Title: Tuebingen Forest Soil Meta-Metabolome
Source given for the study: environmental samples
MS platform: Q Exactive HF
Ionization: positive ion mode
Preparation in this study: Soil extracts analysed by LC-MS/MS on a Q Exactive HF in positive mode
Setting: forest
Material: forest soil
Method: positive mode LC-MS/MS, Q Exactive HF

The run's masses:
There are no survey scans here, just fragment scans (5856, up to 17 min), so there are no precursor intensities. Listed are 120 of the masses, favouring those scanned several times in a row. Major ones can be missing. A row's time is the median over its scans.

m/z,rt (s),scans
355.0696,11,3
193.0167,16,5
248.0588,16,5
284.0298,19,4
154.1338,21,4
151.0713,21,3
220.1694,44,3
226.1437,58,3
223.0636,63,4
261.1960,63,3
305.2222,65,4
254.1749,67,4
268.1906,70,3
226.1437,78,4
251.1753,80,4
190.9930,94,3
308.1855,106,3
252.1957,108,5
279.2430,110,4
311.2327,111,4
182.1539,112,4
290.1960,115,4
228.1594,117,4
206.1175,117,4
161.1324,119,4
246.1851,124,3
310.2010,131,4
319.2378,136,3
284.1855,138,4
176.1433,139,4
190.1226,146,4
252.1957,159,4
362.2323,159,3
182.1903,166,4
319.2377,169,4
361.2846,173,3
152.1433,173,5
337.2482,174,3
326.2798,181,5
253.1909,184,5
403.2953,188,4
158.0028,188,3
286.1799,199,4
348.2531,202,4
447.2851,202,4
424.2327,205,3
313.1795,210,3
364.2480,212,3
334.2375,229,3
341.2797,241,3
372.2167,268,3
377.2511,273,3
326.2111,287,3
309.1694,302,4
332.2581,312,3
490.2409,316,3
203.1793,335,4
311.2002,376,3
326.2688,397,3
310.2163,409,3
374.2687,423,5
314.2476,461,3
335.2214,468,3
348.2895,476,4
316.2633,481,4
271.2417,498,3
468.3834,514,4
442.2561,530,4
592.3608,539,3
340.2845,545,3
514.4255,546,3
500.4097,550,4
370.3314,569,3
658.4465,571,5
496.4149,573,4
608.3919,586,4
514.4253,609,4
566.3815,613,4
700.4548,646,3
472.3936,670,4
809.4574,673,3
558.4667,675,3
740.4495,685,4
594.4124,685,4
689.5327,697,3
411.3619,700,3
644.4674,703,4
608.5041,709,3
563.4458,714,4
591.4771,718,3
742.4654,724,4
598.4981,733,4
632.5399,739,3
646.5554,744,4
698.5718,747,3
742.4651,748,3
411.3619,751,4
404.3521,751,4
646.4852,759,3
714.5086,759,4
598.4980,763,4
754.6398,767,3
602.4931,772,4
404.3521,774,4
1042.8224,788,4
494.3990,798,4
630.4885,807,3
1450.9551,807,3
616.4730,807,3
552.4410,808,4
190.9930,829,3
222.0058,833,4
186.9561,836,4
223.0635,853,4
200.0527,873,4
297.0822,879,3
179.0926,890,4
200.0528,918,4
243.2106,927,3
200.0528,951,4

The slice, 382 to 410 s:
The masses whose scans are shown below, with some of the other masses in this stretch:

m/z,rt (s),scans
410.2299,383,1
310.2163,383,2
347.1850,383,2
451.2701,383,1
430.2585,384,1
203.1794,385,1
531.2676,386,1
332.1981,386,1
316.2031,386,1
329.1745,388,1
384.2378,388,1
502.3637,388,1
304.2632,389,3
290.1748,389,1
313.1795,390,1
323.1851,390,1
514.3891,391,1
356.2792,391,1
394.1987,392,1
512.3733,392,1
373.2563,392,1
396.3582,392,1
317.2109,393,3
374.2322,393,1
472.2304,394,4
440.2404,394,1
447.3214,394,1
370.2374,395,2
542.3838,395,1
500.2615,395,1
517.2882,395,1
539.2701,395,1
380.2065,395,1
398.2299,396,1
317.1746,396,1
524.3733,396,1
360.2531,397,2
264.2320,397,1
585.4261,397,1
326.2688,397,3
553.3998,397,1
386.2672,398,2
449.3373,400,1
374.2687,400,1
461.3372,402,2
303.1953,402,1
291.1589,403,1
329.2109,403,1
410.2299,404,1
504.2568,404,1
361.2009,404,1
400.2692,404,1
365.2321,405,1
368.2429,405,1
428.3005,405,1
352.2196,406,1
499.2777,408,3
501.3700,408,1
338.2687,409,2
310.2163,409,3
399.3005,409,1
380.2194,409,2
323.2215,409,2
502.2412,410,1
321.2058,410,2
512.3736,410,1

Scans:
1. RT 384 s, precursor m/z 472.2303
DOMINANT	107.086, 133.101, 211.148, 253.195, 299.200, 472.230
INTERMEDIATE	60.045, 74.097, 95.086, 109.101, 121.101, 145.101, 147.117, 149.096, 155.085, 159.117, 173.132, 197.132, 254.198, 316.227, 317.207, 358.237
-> By mass alone: 155.085 C12H11+, 149.096 C10H13O+, 109.101 C8H13+, 107.086 C8H11+, 95.086 C7H11+, 74.097 C4H12N+. Candidate ion formulas, none certain: C24H35NNaO7+ 0.19. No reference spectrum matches.

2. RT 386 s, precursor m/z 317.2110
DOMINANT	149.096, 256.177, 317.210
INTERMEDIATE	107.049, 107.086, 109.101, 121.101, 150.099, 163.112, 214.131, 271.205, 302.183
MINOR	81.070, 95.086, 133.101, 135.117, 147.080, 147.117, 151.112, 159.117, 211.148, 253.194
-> The ion is C20H29O3+. Likely class: Prenol lipids.
Annotated peaks: 317.210 C20H29O3+ precursor; 271.205 C19H27O+ (loss of CH2O2); 253.194 C19H25+ (loss of CH2O2 + H2O); 211.148 C16H19+; 163.112 C11H15O+; 151.112 C10H15O+; 149.096 C10H13O+; 147.080 C10H11O+; 109.101 C8H13+; 107.086 C8H11+; 107.049 C7H7O+; 95.086 C7H11+; 81.070 C6H9+

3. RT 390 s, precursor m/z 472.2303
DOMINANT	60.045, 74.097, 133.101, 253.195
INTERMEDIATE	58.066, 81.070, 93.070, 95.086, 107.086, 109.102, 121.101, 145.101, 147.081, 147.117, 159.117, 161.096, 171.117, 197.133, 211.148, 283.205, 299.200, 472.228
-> Best ion formula, uncertain: C24H35NNaO7+. Another ion of the same compound would help confirm this.
Annotated peaks: 472.228 C24H35NNaO7+ precursor; 283.205 C20H27O+; 253.195 C19H25+; 211.148 C16H19+; 197.133 C15H17+; 161.096 C11H13O+; 147.081 C10H11O+; 109.102 C8H13+; 107.086 C8H11+; 95.086 C7H11+; 93.070 C7H9+; 81.070 C6H9+; 74.097 C4H12N+; 60.045 C2H6NO+; 58.066 C3H8N+

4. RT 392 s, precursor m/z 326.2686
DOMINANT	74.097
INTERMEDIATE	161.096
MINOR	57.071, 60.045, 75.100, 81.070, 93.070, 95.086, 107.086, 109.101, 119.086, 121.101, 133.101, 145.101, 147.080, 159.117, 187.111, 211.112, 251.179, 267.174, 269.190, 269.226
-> The ion is C19H36NO3+.
Annotated peaks: 161.096 C11H13O+; 147.080 C10H11O+; 119.086 C9H11+; 109.101 C8H13+; 107.086 C8H11+; 95.086 C7H11+; 93.070 C7H9+; 81.070 C6H9+; 74.097 C4H12N+; 60.045 C2H6NO+; 57.071 C4H9+

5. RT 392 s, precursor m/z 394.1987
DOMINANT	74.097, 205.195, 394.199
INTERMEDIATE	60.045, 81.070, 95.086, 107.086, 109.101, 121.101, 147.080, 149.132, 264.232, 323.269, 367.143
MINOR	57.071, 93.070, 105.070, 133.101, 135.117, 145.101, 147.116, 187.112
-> By mass alone: 147.080 C10H11O+, 109.101 C8H13+, 107.086 C8H11+, 105.070 C8H9+, 95.086 C7H11+, 93.070 C7H9+, 81.070 C6H9+, 74.097 C4H12N+. No confident formula. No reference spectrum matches.

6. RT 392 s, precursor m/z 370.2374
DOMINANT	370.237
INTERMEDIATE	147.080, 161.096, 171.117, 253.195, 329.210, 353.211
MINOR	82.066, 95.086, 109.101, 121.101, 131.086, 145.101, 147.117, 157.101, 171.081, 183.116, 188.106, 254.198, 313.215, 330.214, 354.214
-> Best ion formula, uncertain: C23H32NO3+.
Annotated peaks: 370.237 C23H32NO3+ precursor; 353.211 C23H29O3+ (loss of NH3); 329.210 C21H29O3+ (loss of C2H3N); 253.195 C19H25+; 188.106 C12H14NO+; 183.116 C14H15+; 171.081 C12H11O+; 161.096 C11H13O+; 147.080 C10H11O+; 109.101 C8H13+; 95.086 C7H11+; 82.066 C5H8N+

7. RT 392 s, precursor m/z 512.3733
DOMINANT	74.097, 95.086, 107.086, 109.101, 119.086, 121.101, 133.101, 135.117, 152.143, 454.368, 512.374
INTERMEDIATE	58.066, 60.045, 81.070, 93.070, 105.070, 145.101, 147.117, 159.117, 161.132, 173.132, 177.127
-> Best ion formula, uncertain: C32H50NO4+.
Annotated peaks: 512.374 C32H50NO4+ precursor; 454.368 C30H48NO2+ (loss of C2H2O2); 177.127 C12H17O+; 152.143 C10H18N+; 119.086 C9H11+; 109.101 C8H13+; 107.086 C8H11+; 105.070 C8H9+; 95.086 C7H11+; 93.070 C7H9+; 81.070 C6H9+; 74.097 C4H12N+; 60.045 C2H6NO+; 58.066 C3H8N+

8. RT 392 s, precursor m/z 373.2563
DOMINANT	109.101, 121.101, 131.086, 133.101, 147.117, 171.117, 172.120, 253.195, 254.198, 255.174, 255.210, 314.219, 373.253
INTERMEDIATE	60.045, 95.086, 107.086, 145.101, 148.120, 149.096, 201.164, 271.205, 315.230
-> By mass alone: 149.096 C10H13O+, 109.101 C8H13+, 107.086 C8H11+, 95.086 C7H11+. No confident formula. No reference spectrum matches.

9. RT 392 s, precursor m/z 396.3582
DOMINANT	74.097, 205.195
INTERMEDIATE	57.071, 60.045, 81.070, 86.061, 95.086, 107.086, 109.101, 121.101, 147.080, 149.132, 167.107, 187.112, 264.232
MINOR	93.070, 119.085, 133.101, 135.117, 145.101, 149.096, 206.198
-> By mass alone: 149.096 C10H13O+, 147.080 C10H11O+, 119.085 C9H11+, 109.101 C8H13+, 107.086 C8H11+, 95.086 C7H11+, 93.070 C7H9+, 86.061 C4H8NO+, 81.070 C6H9+, 74.097 C4H12N+. No confident formula. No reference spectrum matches.

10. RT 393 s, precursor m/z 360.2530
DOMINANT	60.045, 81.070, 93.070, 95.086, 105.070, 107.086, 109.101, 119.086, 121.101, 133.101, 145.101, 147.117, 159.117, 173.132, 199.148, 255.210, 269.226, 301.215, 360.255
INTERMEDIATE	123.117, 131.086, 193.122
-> Ion C22H34NO3+, likely [M+H]+ of C22H33NO3; structure open. Likely class: Prenol lipids.
Annotated peaks: 360.255 C22H34NO3+ precursor; 269.226 C20H29+ (loss of C2H5NO3); 255.210 C19H27+; 199.148 C15H19+; 193.122 C12H17O2+; 119.086 C9H11+; 109.101 C8H13+; 107.086 C8H11+; 105.070 C8H9+; 95.086 C7H11+; 93.070 C7H9+; 81.070 C6H9+; 60.045 C2H6NO+

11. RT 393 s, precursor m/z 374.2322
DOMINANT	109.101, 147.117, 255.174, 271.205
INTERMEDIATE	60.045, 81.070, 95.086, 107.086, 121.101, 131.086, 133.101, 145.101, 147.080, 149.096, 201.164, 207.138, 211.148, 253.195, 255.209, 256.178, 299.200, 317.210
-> Ion C22H32NO4+, likely [M+H]+ of C22H31NO4; structure open.
Annotated peaks: 299.200 C20H27O2+ (loss of C2H5NO2); 271.205 C19H27O+; 255.174 C18H23O+; 253.195 C19H25+; 211.148 C16H19+; 207.138 C13H19O2+; 201.164 C15H21+; 149.096 C10H13O+; 147.080 C10H11O+; 109.101 C8H13+; 107.086 C8H11+; 95.086 C7H11+; 81.070 C6H9+; 60.045 C2H6NO+

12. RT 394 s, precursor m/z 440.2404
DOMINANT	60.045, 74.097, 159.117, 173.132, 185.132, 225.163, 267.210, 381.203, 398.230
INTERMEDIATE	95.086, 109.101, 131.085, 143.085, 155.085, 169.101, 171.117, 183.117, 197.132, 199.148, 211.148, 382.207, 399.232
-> Best ion formula, uncertain: C24H35NNaO5+. Another ion of the same compound would help confirm this.
Annotated peaks: 398.230 C22H33NNaO4+ (loss of C2H2O); 381.203 C22H30NaO4+ (loss of C2H5NO); 267.210 C20H27+; 225.163 C17H21+; 211.148 C16H19+; 199.148 C15H19+; 197.132 C15H17+; 183.117 C14H15+; 169.101 C13H13+; 155.085 C12H11+; 143.085 C11H11+; 109.101 C8H13+; 95.086 C7H11+; 74.097 C4H12N+; 60.045 C2H6NO+

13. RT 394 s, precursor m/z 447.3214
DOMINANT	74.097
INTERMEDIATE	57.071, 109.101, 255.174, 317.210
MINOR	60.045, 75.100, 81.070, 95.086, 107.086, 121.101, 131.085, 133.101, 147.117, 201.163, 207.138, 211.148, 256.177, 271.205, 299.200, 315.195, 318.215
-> Candidate ion formulas, none certain: C26H43N2O4+ 0.61. The first would be C26H42N2O4 as [M+H]+. Under C26H43N2O4+: assigned product ions: 271.205 C19H27O+, 255.174 C18H23O+, 201.163 C15H21+, 109.101 C8H13+, 95.086 C7H11+, 74.097 C4H12N+, 60.045 C2H6NO+, 57.071 C4H9+. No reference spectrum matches.

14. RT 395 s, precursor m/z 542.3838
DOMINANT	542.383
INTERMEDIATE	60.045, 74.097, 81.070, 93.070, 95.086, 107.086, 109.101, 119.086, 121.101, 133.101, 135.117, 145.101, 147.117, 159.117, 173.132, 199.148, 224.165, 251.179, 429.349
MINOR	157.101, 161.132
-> The ion is C33H52NO5+.
Annotated peaks: 542.383 C33H52NO5+ precursor; 251.179 C19H23+; 224.165 C13H22NO2+; 199.148 C15H19+; 119.086 C9H11+; 109.101 C8H13+; 107.086 C8H11+; 95.086 C7H11+; 93.070 C7H9+; 81.070 C6H9+; 74.097 C4H12N+; 60.045 C2H6NO+

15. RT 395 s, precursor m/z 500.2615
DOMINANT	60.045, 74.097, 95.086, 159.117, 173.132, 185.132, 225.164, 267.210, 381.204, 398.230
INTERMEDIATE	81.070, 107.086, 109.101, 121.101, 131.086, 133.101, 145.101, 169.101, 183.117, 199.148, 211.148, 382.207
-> By mass alone: 169.101 C13H13+, 109.101 C8H13+, 107.086 C8H11+, 95.086 C7H11+, 81.070 C6H9+, 74.097 C4H12N+. No confident formula. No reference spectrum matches.

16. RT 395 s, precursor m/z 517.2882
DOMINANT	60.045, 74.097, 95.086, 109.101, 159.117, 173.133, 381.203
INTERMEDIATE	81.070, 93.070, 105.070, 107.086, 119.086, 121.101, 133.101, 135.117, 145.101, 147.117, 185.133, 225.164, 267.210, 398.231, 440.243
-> By mass alone: 119.086 C9H11+, 109.101 C8H13+, 107.086 C8H11+, 105.070 C8H9+, 95.086 C7H11+, 81.070 C6H9+, 74.097 C4H12N+. No confident formula. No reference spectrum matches.

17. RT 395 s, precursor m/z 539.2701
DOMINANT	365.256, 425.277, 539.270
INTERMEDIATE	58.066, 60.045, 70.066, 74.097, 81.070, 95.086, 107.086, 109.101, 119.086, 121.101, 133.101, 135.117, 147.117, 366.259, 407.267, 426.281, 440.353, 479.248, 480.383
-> By mass alone: 119.086 C9H11+, 109.101 C8H13+, 107.086 C8H11+, 95.086 C7H11+, 81.070 C6H9+. No confident formula. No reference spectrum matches.

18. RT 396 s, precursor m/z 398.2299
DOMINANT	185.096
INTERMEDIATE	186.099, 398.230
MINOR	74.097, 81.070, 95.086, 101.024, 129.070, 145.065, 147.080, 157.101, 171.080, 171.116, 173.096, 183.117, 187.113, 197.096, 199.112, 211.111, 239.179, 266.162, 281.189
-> Ion C22H33NNaO4+, likely [M+Na]+ of C22H33NO4; structure open. This scan alone may not settle the call.
Annotated peaks: 398.230 C22H33NNaO4+ precursor; 281.189 C20H25O+; 199.112 C14H15O+; 185.096 C13H13O+; 74.097 C4H12N+

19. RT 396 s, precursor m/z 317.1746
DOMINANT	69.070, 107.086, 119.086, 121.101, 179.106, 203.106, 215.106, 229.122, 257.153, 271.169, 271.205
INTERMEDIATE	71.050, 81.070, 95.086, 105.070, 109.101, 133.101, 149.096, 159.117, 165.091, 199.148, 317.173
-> The ion is C19H25O4+.
Annotated peaks: 317.173 C19H25O4+ precursor; 271.169 C18H23O2+ (loss of CH2O2); 257.153 C17H21O2+ (loss of C2H4O2); 229.122 C15H17O2+ (loss of C4H8O2); 215.106 C14H15O2+; 203.106 C13H15O2+; 199.148 C15H19+; 179.106 C11H15O2+; 165.091 C10H13O2+; 149.096 C10H13O+; 119.086 C9H11+; 109.101 C8H13+; 107.086 C8H11+; 105.070 C8H9+; 95.086 C7H11+; 81.070 C6H9+; 71.050 C4H7O+; 69.070 C5H9+

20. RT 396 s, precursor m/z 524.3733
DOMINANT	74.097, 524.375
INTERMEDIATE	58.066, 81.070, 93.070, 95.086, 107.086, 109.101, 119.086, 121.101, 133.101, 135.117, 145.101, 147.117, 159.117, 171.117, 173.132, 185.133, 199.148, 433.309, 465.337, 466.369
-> Best ion formula, uncertain: C33H50NO4+.
Annotated peaks: 524.375 C33H50NO4+ precursor; 466.369 C31H48NO2+ (loss of C2H2O2); 465.337 C31H45O3+ (loss of C2H5NO); 433.309 C30H41O2+ (loss of C3H9NO2); 199.148 C15H19+; 119.086 C9H11+; 109.101 C8H13+; 107.086 C8H11+; 95.086 C7H11+; 93.070 C7H9+; 81.070 C6H9+; 74.097 C4H12N+; 58.066 C3H8N+

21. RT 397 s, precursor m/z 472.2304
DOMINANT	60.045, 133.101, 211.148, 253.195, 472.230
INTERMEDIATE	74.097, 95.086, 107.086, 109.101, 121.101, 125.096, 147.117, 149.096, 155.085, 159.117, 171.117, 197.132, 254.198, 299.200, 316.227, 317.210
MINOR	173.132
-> By mass alone: 155.085 C12H11+, 149.096 C10H13O+, 125.096 C8H13O+, 109.101 C8H13+, 107.086 C8H11+, 95.086 C7H11+, 74.097 C4H12N+. No confident formula. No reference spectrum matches.

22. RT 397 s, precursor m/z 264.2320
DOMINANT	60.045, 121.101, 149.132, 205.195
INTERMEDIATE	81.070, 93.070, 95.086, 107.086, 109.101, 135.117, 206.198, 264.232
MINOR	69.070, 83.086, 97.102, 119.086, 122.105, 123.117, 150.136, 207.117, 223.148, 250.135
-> Ion C17H30NO+, likely [M+H]+ of C17H29NO; structure open.
Annotated peaks: 264.232 C17H30NO+ precursor; 205.195 C15H25+ (loss of C2H5NO); 119.086 C9H11+; 109.101 C8H13+; 107.086 C8H11+; 95.086 C7H11+; 93.070 C7H9+; 83.086 C6H11+; 81.070 C6H9+; 69.070 C5H9+; 60.045 C2H6NO+

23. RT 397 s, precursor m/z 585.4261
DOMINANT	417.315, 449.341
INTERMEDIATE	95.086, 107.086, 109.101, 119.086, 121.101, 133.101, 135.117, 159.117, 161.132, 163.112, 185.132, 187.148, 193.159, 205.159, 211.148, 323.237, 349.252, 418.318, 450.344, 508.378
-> By mass alone: 163.112 C11H15O+, 119.086 C9H11+, 109.101 C8H13+, 107.086 C8H11+, 95.086 C7H11+. No confident formula. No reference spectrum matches.

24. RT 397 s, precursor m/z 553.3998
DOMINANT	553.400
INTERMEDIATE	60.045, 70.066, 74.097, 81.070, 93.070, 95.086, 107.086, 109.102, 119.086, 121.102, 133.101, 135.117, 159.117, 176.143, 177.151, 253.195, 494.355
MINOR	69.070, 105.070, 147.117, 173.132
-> By mass alone: 119.086 C9H11+, 109.102 C8H13+, 107.086 C8H11+, 105.070 C8H9+, 95.086 C7H11+, 93.070 C7H9+, 81.070 C6H9+. No confident formula. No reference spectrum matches.

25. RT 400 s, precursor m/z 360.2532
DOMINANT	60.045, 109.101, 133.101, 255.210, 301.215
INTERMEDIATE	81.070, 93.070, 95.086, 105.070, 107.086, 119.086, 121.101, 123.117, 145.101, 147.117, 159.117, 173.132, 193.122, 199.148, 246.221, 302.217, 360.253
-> Ion C22H34NO3+, likely [M+H]+ of C22H33NO3; structure open. Likely class: Prenol lipids.
Annotated peaks: 360.253 C22H34NO3+ precursor; 255.210 C19H27+; 246.221 C17H28N+; 199.148 C15H19+; 193.122 C12H17O2+; 119.086 C9H11+; 109.101 C8H13+; 107.086 C8H11+; 105.070 C8H9+; 95.086 C7H11+; 93.070 C7H9+; 81.070 C6H9+; 60.045 C2H6NO+

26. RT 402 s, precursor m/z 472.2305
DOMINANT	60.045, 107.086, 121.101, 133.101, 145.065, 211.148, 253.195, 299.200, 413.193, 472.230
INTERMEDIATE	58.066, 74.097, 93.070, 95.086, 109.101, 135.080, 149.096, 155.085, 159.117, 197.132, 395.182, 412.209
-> By mass alone: 155.085 C12H11+, 149.096 C10H13O+, 135.080 C9H11O+, 109.101 C8H13+, 107.086 C8H11+, 95.086 C7H11+, 93.070 C7H9+. No confident formula. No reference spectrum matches.

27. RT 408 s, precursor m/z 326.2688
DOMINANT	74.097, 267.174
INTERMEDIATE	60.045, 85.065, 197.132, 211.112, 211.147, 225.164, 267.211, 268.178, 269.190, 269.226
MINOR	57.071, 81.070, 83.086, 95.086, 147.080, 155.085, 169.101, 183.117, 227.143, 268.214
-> Best ion formula, uncertain: C19H36NO3+. This scan alone may not settle the call. Much of the strong signal is not assigned to this ion.

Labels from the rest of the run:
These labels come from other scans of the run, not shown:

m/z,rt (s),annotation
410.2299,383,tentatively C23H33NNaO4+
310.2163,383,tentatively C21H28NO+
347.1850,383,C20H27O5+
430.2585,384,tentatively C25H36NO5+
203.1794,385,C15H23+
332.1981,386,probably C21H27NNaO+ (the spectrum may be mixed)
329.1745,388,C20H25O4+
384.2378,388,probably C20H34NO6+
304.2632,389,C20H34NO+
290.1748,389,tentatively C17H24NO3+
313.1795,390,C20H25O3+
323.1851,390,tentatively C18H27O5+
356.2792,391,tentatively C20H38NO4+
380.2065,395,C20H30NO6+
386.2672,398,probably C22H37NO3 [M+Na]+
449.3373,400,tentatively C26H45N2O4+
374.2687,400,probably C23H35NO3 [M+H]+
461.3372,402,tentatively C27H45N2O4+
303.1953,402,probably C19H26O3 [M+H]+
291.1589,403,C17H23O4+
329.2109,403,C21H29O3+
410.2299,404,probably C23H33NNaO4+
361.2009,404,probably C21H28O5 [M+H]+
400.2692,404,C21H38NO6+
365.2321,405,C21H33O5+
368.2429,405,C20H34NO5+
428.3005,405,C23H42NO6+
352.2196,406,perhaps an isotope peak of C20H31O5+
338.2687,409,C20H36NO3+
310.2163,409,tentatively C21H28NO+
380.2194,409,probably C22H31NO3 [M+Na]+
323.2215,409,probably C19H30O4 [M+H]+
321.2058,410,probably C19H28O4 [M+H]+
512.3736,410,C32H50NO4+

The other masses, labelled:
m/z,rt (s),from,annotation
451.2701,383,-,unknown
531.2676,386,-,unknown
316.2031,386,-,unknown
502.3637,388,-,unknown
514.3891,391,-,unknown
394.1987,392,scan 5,unknown
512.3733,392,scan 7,tentatively C32H50NO4+
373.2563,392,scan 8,unknown
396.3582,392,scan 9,unknown
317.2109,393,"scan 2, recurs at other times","C20H29O3+ (perhaps background, or a peak's tail)"
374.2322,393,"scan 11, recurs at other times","probably C22H31NO4 [M+H]+ (perhaps background, or a peak's tail)"
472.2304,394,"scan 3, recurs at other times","tentatively C24H35NNaO7+ (perhaps background, or a peak's tail)"
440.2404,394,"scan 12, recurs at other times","tentatively C24H35NNaO5+ (perhaps background, or a peak's tail)"
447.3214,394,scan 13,unknown
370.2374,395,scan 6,tentatively C23H32NO3+
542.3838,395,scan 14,C33H52NO5+
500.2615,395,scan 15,unknown
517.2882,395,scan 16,unknown
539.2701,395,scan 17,unknown
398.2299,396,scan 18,probably C22H33NO4 [M+Na]+
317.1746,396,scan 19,C19H25O4+
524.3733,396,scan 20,tentatively C33H50NO4+
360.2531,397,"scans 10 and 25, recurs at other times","probably C22H33NO3 [M+H]+ (perhaps background, or a peak's tail)"
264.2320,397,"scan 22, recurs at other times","probably C17H29NO [M+H]+ (perhaps background, or a peak's tail)"
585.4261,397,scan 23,unknown
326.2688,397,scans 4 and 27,C19H36NO3+
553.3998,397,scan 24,unknown
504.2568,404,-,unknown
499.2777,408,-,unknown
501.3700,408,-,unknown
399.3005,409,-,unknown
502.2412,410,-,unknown